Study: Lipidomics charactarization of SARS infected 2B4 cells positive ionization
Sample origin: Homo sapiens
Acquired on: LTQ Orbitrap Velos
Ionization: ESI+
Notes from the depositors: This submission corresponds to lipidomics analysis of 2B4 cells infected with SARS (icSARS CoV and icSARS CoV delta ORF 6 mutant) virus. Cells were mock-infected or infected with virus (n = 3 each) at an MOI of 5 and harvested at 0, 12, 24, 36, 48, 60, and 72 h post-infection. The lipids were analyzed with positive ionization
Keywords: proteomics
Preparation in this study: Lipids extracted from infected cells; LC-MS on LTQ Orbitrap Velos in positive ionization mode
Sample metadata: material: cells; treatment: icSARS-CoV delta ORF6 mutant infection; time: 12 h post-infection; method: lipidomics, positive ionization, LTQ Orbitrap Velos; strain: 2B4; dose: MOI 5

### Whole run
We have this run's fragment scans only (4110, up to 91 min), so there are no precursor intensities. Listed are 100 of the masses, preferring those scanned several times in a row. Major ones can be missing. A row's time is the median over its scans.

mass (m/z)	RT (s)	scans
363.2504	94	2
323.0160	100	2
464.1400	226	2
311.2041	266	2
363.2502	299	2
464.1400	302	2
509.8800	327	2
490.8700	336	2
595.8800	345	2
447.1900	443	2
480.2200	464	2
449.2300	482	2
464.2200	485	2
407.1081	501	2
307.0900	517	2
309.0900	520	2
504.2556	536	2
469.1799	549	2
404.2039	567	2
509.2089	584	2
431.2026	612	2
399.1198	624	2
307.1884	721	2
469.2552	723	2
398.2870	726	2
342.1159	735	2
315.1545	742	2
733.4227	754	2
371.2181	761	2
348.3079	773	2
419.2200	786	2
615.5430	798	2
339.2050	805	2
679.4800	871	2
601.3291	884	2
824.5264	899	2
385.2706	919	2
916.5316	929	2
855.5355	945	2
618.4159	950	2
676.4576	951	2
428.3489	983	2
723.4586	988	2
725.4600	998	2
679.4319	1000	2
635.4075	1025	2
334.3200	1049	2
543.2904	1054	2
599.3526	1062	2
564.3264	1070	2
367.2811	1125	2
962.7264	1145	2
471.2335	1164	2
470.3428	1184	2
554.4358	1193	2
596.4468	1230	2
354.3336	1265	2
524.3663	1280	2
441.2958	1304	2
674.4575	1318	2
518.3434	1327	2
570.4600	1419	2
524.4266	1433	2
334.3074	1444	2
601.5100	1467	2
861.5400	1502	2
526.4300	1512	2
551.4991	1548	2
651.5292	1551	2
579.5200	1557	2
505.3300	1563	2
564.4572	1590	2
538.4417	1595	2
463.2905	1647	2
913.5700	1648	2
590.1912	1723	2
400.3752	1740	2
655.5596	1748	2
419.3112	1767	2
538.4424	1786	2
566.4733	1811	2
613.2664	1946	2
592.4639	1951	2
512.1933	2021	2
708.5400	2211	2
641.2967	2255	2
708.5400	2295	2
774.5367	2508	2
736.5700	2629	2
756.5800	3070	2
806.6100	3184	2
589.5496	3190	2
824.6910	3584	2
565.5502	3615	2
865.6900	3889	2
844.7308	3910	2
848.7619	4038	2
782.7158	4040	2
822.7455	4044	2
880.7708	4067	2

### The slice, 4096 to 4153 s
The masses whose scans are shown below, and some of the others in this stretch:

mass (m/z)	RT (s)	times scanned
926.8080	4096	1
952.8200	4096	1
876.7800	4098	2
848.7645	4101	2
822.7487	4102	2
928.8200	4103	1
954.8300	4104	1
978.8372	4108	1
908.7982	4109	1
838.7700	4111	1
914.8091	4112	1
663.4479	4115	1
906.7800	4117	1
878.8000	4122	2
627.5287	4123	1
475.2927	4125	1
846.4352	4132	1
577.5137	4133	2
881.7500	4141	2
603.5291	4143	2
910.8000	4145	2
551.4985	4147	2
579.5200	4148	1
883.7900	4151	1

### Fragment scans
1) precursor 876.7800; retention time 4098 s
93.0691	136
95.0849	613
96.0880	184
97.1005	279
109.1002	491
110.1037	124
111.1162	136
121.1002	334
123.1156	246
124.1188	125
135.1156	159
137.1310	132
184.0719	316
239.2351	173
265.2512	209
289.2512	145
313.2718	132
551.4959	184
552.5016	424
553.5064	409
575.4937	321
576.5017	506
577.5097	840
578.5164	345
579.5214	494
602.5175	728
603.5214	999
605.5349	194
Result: By mass alone: 137.1310 C10H17+, 135.1156 C10H15+, 123.1156 C9H15+, 121.1002 C9H13+, 111.1162 C8H15+, 109.1002 C8H13+, 97.1005 C7H13+, 95.0849 C7H11+, 93.0691 C7H9+.

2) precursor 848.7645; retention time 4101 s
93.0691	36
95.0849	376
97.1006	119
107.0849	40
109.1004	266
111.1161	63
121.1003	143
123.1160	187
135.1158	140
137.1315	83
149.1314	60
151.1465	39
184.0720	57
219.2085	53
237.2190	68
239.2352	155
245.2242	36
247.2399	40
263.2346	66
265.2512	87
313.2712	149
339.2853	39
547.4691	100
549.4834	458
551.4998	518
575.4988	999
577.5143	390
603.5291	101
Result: Level 3: TG 50:2 | C53H98O6 | [M+NH4]+.
Annotated peaks: 95.0849 = C7H11+; 97.1006 = C7H13+; 107.0849 = C8H11+; 109.1004 = C8H13+; 111.1161 = C8H15+; 121.1003 = C9H13+; 123.1160 = C9H15+; 135.1158 = C10H15+; 137.1315 = C10H17+; 149.1314 = C11H17+; 219.2085 = C16H27+; 237.2190 = C16H29O+; 239.2352 = C16H31O+; 247.2399 = C18H31+; 263.2346 = C18H31O+; 265.2512 = C18H33O+; 313.2712 = C19H37O3+; 547.4691 = C35H63O4+; 549.4834 = C35H65O4+; 551.4998 = C35H67O4+; 575.4988 = C37H67O4+; 577.5143 = C37H69O4+; 603.5291 = C39H71O4+

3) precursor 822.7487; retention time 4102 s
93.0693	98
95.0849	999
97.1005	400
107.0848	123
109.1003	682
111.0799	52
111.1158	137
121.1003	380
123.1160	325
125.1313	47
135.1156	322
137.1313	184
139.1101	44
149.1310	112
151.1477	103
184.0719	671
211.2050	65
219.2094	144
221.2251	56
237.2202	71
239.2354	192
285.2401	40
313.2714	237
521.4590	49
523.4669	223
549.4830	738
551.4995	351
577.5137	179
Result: Level 3: TG 48:1 | C51H96O6 | [M+NH4]+.
Annotated peaks: 93.0693 = C7H9+; 95.0849 = C7H11+; 97.1005 = C7H13+; 107.0848 = C8H11+; 109.1003 = C8H13+; 111.0799 = C7H11O+; 111.1158 = C8H15+; 121.1003 = C9H13+; 123.1160 = C9H15+; 125.1313 = C9H17+; 135.1156 = C10H15+; 137.1313 = C10H17+; 139.1101 = C9H15O+; 149.1310 = C11H17+; 151.1477 = C11H19+; 211.2050 = C14H27O+; 219.2094 = C16H27+; 221.2251 = C16H29+; 237.2202 = C16H29O+; 239.2354 = C16H31O+; 313.2714 = C19H37O3+; 523.4669 = C33H63O4+; 549.4830 = C35H65O4+; 551.4995 = C35H67O4+; 577.5137 = C37H69O4+

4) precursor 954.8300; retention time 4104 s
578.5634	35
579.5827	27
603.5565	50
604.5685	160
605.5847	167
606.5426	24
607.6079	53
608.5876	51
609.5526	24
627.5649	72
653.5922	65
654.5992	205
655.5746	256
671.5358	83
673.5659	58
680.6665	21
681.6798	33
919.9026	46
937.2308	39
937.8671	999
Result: Tentative composition C61H110NO6+. The selected precursor is its M+2 isotope peak.

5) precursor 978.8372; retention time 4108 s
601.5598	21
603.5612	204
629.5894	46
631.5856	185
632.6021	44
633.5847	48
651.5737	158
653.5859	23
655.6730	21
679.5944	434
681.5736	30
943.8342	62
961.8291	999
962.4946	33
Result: Tentative composition C63H112NO6+. This scan alone may not settle the call.

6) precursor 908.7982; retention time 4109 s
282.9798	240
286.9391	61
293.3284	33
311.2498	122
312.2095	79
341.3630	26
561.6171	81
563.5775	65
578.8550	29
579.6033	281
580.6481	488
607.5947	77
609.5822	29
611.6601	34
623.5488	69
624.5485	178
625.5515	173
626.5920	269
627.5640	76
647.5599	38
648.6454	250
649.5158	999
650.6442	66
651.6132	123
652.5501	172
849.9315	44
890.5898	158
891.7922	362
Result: Tentative composition C59H106NO5+.

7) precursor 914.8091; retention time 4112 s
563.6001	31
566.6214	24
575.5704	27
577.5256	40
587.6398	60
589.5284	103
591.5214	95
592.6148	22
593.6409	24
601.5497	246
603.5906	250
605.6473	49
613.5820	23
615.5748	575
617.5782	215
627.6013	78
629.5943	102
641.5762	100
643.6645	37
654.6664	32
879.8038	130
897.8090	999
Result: Composition C58H108NO6+; not identified further.
Annotated peaks: 601.5497 = C40H73O3+; 627.6013 = C43H79O2+; 897.8090 = C58H107NO5+•

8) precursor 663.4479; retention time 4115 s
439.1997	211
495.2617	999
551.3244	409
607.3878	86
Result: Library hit: Tris(2,4-di-tert-butylphenyl)phosphate; C42H63O4P; [M+H]+; CC(C)(C)c1ccc(OP(=O)(Oc2ccc(C(C)(C)C)cc2C(C)(C)C)Oc2ccc(C(C)(C)C)cc2C(C)(C)C)c(C(C)(C)C)c1.
Annotated peaks: 439.1997 = C26H32O4P+; 495.2617 = C30H40O4P+ (C12H24 lost); 551.3244 = C34H48O4P+ (C8H16 lost); 607.3878 = C38H56O4P+ (C4H8 lost)

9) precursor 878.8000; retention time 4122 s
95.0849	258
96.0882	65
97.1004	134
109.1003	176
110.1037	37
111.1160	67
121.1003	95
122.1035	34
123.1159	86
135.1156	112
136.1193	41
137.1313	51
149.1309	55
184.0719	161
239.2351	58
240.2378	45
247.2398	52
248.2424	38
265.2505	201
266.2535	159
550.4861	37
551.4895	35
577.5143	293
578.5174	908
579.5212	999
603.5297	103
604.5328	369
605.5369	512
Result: Tentative composition C55H106NO6+. The selected precursor is its M+2 isotope peak.

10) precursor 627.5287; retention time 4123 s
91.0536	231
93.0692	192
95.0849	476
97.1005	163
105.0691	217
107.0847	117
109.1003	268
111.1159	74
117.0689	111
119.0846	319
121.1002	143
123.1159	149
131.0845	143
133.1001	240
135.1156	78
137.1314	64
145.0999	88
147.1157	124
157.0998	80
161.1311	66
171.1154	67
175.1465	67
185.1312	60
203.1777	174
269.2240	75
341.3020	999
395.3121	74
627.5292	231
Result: Ion C41H71O4+, likely [M+H-H2O]+ of C41H72O5; structure open. Likely class: Glycerolipids.
Annotated peaks: 91.0536 = C7H7+; 93.0692 = C7H9+; 95.0849 = C7H11+; 97.1005 = C7H13+; 105.0691 = C8H9+; 107.0847 = C8H11+; 109.1003 = C8H13+; 111.1159 = C8H15+; 117.0689 = C9H9+; 119.0846 = C9H11+; 121.1002 = C9H13+; 123.1159 = C9H15+; 131.0845 = C10H11+; 133.1001 = C10H13+; 135.1156 = C10H15+; 137.1314 = C10H17+; 145.0999 = C11H13+; 147.1157 = C11H15+; 157.0998 = C12H13+; 161.1311 = C12H17+; 171.1154 = C13H15+; 175.1465 = C13H19+; 185.1312 = C14H17+; 203.1777 = C15H23+; 269.2240 = C20H29+; 341.3020 = C21H41O3+; 395.3121 = C24H43O4+; 627.5292 = C41H71O4+ precursor

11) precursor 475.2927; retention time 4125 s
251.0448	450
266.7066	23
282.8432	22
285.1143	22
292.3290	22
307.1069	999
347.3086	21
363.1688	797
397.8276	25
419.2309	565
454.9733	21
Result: Ion C28H44O4P+, likely [M+H]+ of C28H43O4P; structure open.
Candidates for C28H43O4P [M+H]+, with the chance of each: bis(2,4-ditert-butylphenyl) hydrogen phosphate, CC(C)(C)c1ccc(OP(=O)(O)Oc2ccc(C(C)(C)C)cc2C(C)(C)C)c(C(C)(C)C)c1: 0.36; none of these: 0.64
Annotated peaks: 251.0448 = C12H12O4P+; 307.1069 = C16H20O4P+ (C12H24 lost); 363.1688 = C20H28O4P+ (C8H16 lost); 419.2309 = C24H36O4P+ (C4H8 lost)

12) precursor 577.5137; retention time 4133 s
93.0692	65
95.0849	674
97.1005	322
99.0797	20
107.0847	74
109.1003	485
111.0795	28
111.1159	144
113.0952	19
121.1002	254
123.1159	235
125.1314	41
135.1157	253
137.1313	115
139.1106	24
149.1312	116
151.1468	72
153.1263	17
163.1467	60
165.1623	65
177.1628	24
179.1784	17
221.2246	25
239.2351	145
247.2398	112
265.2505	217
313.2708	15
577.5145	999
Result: Composition C37H69O4+; not identified further. Likely class: Glycerolipids.
Annotated peaks: 93.0692 = C7H9+; 95.0849 = C7H11+; 97.1005 = C7H13+; 107.0847 = C8H11+; 109.1003 = C8H13+; 111.0795 = C7H11O+; 111.1159 = C8H15+; 121.1002 = C9H13+; 123.1159 = C9H15+; 125.1314 = C9H17+; 135.1157 = C10H15+; 137.1313 = C10H17+; 149.1312 = C11H17+; 151.1468 = C11H19+; 163.1467 = C12H19+; 165.1623 = C12H21+; 239.2351 = C16H31O+; 247.2398 = C18H31+; 265.2505 = C18H33O+; 577.5145 = C37H69O4+ precursor

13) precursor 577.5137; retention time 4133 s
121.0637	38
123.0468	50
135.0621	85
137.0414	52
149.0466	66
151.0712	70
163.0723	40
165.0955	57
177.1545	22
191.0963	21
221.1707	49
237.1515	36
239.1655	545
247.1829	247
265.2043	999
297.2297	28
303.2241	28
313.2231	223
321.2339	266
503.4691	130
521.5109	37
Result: Composition C37H69O4+; not identified further. This scan alone may not settle the call.

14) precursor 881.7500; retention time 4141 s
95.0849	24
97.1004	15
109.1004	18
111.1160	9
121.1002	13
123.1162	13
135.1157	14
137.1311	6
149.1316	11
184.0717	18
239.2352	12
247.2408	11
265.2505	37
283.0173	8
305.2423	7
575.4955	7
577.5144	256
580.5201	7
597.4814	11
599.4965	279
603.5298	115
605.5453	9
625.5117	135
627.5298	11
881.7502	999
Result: Ion C55H102NaO6+, likely [M+Na]+ of C55H102O6; structure open. Likely class: Glycerolipids.
Annotated peaks: 95.0849 = C7H11+; 97.1004 = C7H13+; 109.1004 = C8H13+; 121.1002 = C9H13+; 123.1162 = C9H15+; 135.1157 = C10H15+; 149.1316 = C11H17+; 239.2352 = C16H31O+; 247.2408 = C18H31+; 265.2505 = C18H33O+; 625.5117 = C39H70NaO4+; 881.7502 = C55H102NaO6+ precursor

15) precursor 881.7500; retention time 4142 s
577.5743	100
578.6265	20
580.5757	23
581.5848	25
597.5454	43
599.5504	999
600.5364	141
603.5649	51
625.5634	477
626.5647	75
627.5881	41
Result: Composition C55H102NaO6+; not identified further. This scan alone may not settle the call.

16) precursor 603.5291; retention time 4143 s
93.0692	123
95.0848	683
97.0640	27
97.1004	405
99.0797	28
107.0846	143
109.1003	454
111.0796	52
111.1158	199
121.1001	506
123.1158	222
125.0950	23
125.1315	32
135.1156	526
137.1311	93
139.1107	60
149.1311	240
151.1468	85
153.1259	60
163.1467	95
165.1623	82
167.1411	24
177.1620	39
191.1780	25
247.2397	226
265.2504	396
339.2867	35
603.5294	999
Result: Composition C39H71O4+; not identified further. Likely class: Glycerolipids.
Annotated peaks: 93.0692 = C7H9+; 95.0848 = C7H11+; 97.1004 = C7H13+; 99.0797 = C6H11O+; 107.0846 = C8H11+; 109.1003 = C8H13+; 111.0796 = C7H11O+; 111.1158 = C8H15+; 121.1001 = C9H13+; 123.1158 = C9H15+; 125.1315 = C9H17+; 135.1156 = C10H15+; 137.1311 = C10H17+; 139.1107 = C9H15O+; 149.1311 = C11H17+; 151.1468 = C11H19+; 153.1259 = C10H17O+; 163.1467 = C12H19+; 165.1623 = C12H21+; 177.1620 = C13H21+; 247.2397 = C18H31+; 265.2504 = C18H33O+; 339.2867 = C21H39O3+; 603.5294 = C39H71O4+ precursor

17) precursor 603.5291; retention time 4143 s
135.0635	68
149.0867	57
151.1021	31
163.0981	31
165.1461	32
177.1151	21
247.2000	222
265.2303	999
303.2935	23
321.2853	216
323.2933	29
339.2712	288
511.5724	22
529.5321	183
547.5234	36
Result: Composition C39H71O4+; not identified further. This scan alone may not settle the call.

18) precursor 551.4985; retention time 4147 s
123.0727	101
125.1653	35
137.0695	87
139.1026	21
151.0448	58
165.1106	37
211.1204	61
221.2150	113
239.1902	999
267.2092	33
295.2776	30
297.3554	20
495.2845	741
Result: Composition C35H67O4+; not identified further. This scan alone may not settle the call.

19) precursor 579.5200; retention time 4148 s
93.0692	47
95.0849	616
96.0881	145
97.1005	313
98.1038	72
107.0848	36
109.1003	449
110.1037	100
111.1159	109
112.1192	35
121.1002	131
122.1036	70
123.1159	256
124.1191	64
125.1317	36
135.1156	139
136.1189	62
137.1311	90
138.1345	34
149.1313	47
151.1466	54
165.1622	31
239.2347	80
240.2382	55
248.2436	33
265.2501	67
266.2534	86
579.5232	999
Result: Tentative formulas, best first: C39H67N2O+, score 0.18. By mass alone: 165.1622 C12H21+, 151.1466 C11H19+, 149.1313 C11H17+, 137.1311 C10H17+, 135.1156 C10H15+, 125.1317 C9H17+, 123.1159 C9H15+, 121.1002 C9H13+, 111.1159 C8H15+, 109.1003 C8H13+, 107.0848 C8H11+, 97.1005 C7H13+, 95.0849 C7H11+, 93.0692 C7H9+.

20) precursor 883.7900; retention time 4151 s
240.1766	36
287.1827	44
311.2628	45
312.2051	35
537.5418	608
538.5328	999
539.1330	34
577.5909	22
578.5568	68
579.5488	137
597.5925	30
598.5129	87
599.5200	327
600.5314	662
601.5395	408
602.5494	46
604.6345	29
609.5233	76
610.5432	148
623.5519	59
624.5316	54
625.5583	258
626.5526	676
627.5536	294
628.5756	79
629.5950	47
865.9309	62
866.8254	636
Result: Tentative composition C57H104NO5+. The selected precursor is its M+1 isotope peak.

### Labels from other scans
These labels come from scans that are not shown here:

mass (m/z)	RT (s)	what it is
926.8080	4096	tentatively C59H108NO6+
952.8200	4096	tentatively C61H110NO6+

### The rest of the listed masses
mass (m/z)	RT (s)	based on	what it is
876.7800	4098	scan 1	not assigned
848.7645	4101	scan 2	TG 50:2, C53H98O6 [M+NH4]+
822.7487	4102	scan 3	TG 48:1, C51H96O6 [M+NH4]+
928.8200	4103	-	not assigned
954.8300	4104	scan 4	perhaps an isotope peak of C61H110NO6+
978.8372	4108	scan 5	tentatively C63H112NO6+
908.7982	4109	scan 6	tentatively C59H106NO5+
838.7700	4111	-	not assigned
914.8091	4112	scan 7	C58H108NO6+
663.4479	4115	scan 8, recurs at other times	putatively Tris(2,4-di-tert-butylphenyl)phosphate, C42H63O4P [M+H]+, usually a lab contaminant (perhaps background, or a peak's tail)
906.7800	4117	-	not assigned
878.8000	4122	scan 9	perhaps an isotope peak of C55H106NO6+
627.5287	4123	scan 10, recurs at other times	probably C41H72O5 [M+H-H2O]+ (perhaps background, or a peak's tail)
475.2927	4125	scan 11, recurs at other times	probably C28H43O4P [M+H]+ (perhaps background, or a peak's tail)
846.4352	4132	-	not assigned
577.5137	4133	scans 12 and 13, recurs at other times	C37H69O4+ (perhaps background, or a peak's tail)
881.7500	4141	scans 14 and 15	probably C55H102O6 [M+Na]+
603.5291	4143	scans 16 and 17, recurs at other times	C39H71O4+ (perhaps background, or a peak's tail)
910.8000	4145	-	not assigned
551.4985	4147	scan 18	probably C35H67O4+
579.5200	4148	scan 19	not assigned
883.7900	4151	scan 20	perhaps an isotope peak of C57H104NO5+